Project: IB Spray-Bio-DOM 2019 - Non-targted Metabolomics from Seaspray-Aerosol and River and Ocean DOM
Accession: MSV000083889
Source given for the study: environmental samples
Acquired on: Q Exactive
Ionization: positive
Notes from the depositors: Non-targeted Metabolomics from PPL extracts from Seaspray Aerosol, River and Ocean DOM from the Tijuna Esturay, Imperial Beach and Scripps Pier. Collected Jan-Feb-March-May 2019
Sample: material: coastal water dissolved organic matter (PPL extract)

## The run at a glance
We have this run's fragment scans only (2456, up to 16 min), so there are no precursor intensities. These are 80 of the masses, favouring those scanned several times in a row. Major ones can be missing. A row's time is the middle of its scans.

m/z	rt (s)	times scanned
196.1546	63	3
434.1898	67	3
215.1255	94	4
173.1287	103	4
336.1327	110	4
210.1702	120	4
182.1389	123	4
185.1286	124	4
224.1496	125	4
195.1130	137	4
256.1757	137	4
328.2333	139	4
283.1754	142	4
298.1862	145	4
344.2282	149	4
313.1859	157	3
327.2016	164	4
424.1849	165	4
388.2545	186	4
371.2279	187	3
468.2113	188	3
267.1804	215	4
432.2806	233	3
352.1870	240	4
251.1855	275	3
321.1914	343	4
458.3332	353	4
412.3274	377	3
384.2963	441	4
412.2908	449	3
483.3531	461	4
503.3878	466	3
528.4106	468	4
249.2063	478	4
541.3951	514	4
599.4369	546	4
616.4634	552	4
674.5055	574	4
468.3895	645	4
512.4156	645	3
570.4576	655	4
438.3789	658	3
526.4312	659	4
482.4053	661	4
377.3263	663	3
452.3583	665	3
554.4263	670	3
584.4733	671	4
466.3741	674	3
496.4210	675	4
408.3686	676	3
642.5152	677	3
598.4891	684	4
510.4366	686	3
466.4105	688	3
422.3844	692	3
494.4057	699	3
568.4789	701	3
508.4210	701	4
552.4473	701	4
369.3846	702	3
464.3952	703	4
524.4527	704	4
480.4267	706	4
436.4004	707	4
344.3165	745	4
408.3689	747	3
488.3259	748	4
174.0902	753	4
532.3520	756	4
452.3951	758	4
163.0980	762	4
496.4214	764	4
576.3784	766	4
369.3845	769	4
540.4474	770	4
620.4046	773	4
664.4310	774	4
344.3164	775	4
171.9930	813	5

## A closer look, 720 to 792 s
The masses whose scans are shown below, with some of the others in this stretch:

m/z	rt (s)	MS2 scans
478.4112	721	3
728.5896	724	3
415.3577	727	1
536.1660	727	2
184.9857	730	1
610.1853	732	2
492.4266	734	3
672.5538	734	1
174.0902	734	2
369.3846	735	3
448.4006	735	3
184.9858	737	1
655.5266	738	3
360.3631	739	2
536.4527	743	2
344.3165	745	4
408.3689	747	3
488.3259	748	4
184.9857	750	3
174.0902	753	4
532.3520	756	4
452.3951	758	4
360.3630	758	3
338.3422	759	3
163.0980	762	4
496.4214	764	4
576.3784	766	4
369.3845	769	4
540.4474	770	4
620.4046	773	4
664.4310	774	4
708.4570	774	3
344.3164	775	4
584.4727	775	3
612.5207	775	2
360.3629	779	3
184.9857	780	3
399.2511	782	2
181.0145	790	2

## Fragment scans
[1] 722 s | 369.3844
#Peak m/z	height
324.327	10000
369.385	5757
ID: Likely Stearamidopropyl dimethylamine, CCCCCCCCCCCCCCCCCC(=O)NCCCN(C)C or a close isomer (C23H48N2O, [M+H]+). Confidence 0.81. Likely class: Fatty Acyls.
Peak formulas, by exact mass: 369.385 precursor; 324.327 C21H42NO+ (loss of C2H7N)

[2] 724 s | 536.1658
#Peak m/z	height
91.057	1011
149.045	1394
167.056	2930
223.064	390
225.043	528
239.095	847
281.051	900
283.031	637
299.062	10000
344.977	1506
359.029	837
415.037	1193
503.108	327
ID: Likely siloxane background ion. Confidence 0.95.

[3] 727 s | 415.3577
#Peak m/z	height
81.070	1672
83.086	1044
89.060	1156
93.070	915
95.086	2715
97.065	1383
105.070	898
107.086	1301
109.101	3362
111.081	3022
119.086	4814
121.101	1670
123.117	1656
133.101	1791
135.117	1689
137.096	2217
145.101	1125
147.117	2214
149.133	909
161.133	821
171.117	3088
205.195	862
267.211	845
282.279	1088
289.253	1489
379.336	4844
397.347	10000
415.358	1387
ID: Likely formula C28H46O2 ([M+H]+, ion C28H47O2+). Confidence 0.87. Likely class: Steroids and steroid derivatives.
Peak formulas, by exact mass: 415.358 precursor; 397.347 C28H45O+ (loss of H2O); 379.336 C28H43+ (loss of 2 H2O); 289.253 C20H33O+; 205.195 C15H25+; 171.117 C13H15+; 161.133 C12H17+; 149.133 C11H17+; 147.117 C11H15+; 145.101 C11H13+; 137.096 C9H13O+; 135.117 C10H15+; 123.117 C9H15+; 121.101 C9H13+; 119.086 C9H11+; 111.081 C7H11O+; 109.101 C8H13+; 107.086 C8H11+; 105.070 C8H9+; 97.065 C6H9O+; 95.086 C7H11+; 93.070 C7H9+; 83.086 C6H11+; 81.070 C6H9+

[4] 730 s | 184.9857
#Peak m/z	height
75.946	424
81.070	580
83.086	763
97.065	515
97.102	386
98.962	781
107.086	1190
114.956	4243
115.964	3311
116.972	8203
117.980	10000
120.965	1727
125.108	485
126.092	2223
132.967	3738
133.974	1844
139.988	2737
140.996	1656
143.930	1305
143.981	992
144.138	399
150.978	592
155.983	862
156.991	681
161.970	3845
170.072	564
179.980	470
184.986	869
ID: Likely inorganic or metal-containing ion. Confidence 0.80.

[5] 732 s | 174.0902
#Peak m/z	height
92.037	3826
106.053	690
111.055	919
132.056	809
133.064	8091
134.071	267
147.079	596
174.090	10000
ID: Low-mass fragments fit 132.056 C7H6N3+.

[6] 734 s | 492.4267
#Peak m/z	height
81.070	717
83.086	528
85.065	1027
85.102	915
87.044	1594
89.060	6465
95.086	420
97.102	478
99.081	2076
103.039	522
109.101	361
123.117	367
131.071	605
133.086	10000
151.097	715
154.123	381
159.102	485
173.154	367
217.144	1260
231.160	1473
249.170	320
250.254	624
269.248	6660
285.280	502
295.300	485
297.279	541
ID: Tentative composition C27H58NO6+. Confidence 0.56.
Peak formulas, by exact mass: 285.280 C18H37O2+; 269.248 C17H33O2+; 231.160 C12H23O4+; 217.144 C11H21O4+; 159.102 C8H15O3+; 151.097 C6H15O4+; 131.071 C6H11O3+; 103.039 C4H7O3+; 99.081 C6H11O+; 97.102 C7H13+; 95.086 C7H11+; 87.044 C4H7O2+; 85.102 C6H13+; 85.065 C5H9O+; 83.086 C6H11+; 81.070 C6H9+

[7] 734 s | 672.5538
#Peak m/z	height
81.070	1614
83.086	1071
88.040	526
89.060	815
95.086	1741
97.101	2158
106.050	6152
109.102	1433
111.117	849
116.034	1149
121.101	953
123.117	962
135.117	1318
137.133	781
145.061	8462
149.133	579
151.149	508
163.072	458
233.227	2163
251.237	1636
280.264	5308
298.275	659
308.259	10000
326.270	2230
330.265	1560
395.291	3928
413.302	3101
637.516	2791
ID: Tentatively CC(C)CCCCCCCCCCCC(=O)OC(CCCCCCCCCCCC(C)C)CC(=O)NCC(=O)NC(CO)C(=O)O or a related isomer (C37H70N2O7, [M+NH4]+). Confidence 0.52. Likely class: Carboxylic acids and derivatives.
Possible structures for C37H70N2O7 [M+NH4]+ (probability): CC(C)CCCCCCCCCCCC(=O)OC(CCCCCCCCCCCC(C)C)CC(=O)NCC(=O)NC(CO)C(=O)O 0.20; none of these 0.80
Peak formulas, by exact mass: 637.516 C37H69N2O6+ (loss of H2O + NH3); 413.302 C22H41N2O5+; 330.265 C18H36NO4+; 326.270 C19H36NO3+; 308.259 C19H34NO2+; 298.275 C18H36NO2+; 280.264 C18H34NO+; 251.237 C17H31O+; 233.227 C17H29+; 163.072 C5H11N2O4+; 151.149 C11H19+; 149.133 C11H17+; 145.061 C5H9N2O3+; 137.133 C10H17+; 135.117 C10H15+; 123.117 C9H15+; 121.101 C9H13+; 116.034 C4H6NO3+; 111.117 C8H15+; 109.102 C8H13+; 106.050 C3H8NO3+; 97.101 C7H13+; 95.086 C7H11+; 88.040 C3H6NO2+; 83.086 C6H11+; 81.070 C6H9+

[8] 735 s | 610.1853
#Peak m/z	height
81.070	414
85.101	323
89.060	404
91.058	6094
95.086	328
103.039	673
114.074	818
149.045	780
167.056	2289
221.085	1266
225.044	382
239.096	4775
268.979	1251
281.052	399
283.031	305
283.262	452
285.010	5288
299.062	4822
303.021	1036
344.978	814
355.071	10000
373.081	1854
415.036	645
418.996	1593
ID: Likely siloxane background ion. Confidence 0.95.

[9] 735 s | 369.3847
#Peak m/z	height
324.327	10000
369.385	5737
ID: Likely Stearamidopropyl dimethylamine, CCCCCCCCCCCCCCCCCC(=O)NCCCN(C)C or a close isomer (C23H48N2O, [M+H]+). Confidence 0.81. Likely class: Fatty Acyls.
Peak formulas, by exact mass: 369.385 precursor; 324.327 C21H42NO+ (loss of C2H7N)

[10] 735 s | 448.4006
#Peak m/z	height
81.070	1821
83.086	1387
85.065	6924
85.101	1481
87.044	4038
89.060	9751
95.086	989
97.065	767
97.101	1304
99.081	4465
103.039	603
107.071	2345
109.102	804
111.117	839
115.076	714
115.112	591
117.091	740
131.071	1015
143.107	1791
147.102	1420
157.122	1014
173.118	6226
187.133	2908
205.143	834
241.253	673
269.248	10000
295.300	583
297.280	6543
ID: Formula candidates: C25H54NO5+, score 0.68. Top candidate: [M+NH4]+ of C25H50O5. If C25H54NO5+: assigned ions: 241.253 C16H33O+, 205.143 C10H21O4+, 187.133 C10H19O3+, 173.118 C9H17O3+, 157.122 C9H17O2+, 147.102 C7H15O3+, 143.107 C8H15O2+, 131.071 C6H11O3+, 117.091 C6H13O2+, 115.112 C7H15O+, 115.076 C6H11O2+, 111.117 C8H15+, 109.102 C8H13+, 107.071 C4H11O3+, 103.039 C4H7O3+, 99.081 C6H11O+, 97.101 C7H13+, 97.065 C6H9O+, 95.086 C7H11+, 87.044 C4H7O2+, 85.101 C6H13+, 85.065 C5H9O+, 83.086 C6H11+, 81.070 C6H9+.

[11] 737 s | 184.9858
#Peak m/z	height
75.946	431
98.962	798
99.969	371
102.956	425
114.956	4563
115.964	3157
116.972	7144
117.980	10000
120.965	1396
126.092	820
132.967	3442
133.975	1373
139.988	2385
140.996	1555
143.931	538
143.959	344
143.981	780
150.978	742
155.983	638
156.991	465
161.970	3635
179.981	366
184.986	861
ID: Likely inorganic or metal-containing ion. Confidence 0.80.

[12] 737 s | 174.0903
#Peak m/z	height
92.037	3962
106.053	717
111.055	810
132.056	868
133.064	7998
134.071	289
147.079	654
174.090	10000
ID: Low-mass fragments fit 132.056 C7H6N3+.

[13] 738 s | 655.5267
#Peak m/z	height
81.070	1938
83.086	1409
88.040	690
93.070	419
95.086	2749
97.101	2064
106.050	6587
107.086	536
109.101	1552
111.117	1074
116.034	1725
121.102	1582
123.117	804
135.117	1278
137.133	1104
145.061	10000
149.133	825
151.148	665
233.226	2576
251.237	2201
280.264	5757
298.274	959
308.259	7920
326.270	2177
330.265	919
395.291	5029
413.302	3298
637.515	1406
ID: Comes out with scan 7, and together they fit one molecule, C37H70N2O7, as [M+NH4]+ there and [M+H]+ here. So this ion is probably C37H71N2O7+.
Peak formulas, by exact mass: 637.515 C37H69N2O6+ (loss of H2O); 413.302 C22H41N2O5+; 395.291 C22H39N2O4+; 330.265 C18H36NO4+; 326.270 C19H36NO3+; 308.259 C19H34NO2+; 298.274 C18H36NO2+; 280.264 C18H34NO+; 251.237 C17H31O+; 233.226 C17H29+; 151.148 C11H19+; 149.133 C11H17+; 145.061 C5H9N2O3+; 137.133 C10H17+; 135.117 C10H15+; 123.117 C9H15+; 121.102 C9H13+; 116.034 C4H6NO3+; 111.117 C8H15+; 109.101 C8H13+; 107.086 C8H11+; 106.050 C3H8NO3+; 97.101 C7H13+; 95.086 C7H11+; 93.070 C7H9+; 88.040 C3H6NO2+; 83.086 C6H11+; 81.070 C6H9+

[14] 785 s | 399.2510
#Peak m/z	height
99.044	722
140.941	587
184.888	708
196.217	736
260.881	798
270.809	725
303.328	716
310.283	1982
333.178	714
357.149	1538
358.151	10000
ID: The ion is C18H40O7P+. A better scan would help confirm this.

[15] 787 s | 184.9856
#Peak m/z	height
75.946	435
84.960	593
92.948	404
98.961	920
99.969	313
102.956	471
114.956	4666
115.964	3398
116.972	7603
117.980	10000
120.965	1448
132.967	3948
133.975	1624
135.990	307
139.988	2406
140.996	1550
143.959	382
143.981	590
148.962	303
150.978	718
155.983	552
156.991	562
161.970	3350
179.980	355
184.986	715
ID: Likely inorganic or metal-containing ion. Confidence 0.80.

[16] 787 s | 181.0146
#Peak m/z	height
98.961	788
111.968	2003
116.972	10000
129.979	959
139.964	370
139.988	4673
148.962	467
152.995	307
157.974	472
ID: Likely inorganic or metal-containing ion. Confidence 0.80.

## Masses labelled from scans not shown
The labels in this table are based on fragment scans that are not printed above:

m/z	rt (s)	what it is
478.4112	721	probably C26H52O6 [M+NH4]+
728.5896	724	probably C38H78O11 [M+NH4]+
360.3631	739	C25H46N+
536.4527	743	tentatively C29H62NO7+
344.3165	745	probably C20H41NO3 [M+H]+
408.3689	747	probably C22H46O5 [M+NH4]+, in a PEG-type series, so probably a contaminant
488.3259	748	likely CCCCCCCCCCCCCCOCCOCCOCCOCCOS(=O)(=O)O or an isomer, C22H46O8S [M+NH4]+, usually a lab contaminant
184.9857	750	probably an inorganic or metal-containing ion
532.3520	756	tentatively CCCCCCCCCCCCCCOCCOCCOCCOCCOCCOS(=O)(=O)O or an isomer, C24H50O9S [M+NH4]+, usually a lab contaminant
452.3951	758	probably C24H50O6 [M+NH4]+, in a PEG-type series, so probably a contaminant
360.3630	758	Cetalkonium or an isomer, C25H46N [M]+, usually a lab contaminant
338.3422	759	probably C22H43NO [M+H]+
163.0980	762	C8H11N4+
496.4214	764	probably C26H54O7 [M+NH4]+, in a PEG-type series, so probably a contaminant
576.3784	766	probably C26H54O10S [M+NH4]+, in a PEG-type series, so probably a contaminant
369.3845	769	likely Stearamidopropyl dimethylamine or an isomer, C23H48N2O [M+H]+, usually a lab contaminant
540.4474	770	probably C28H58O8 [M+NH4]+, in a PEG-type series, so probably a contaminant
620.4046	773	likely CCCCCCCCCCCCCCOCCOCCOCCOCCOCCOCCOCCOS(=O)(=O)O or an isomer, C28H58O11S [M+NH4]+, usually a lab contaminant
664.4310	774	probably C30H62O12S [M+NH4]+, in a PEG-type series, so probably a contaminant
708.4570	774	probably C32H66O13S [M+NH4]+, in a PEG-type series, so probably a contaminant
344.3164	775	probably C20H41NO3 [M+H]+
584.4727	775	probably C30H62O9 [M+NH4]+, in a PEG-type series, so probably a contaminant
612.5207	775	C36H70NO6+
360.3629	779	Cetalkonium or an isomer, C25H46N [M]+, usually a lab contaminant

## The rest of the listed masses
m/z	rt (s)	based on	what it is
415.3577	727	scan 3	probably C28H46O2 [M+H]+
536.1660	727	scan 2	probably a siloxane background ion
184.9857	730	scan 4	probably an inorganic or metal-containing ion
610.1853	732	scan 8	probably a siloxane background ion
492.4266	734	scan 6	tentatively C27H58NO6+
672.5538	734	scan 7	tentatively CC(C)CCCCCCCCCCCC(=O)OC(CCCCCCCCCCCC(C)C)CC(=O)NCC(=O)NC(CO)C(=O)O or an isomer, C37H70N2O7 [M+NH4]+
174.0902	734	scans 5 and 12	not assigned
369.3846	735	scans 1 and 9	likely Stearamidopropyl dimethylamine or an isomer, C23H48N2O [M+H]+, usually a lab contaminant
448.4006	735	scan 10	not assigned
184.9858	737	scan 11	probably an inorganic or metal-containing ion
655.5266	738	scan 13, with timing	probably [M+H]+ of the molecule that gives 672.5538 (C37H70N2O7)
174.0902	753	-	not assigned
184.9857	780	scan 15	probably an inorganic or metal-containing ion
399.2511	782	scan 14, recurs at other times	probably C18H40O7P+ (perhaps background, or a peak's tail)
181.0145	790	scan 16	probably an inorganic or metal-containing ion

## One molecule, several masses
- At 734 s, 2 masses probably come from one molecule, tentatively CC(C)CCCCCCCCCCCC(=O)OC(CCCCCCCCCCCC(C)C)CC(=O)NCC(=O)NC(CO)C(=O)O or an isomer (C37H70N2O7): 672.5538 [M+NH4]+ and 655.5266 [M+H]+.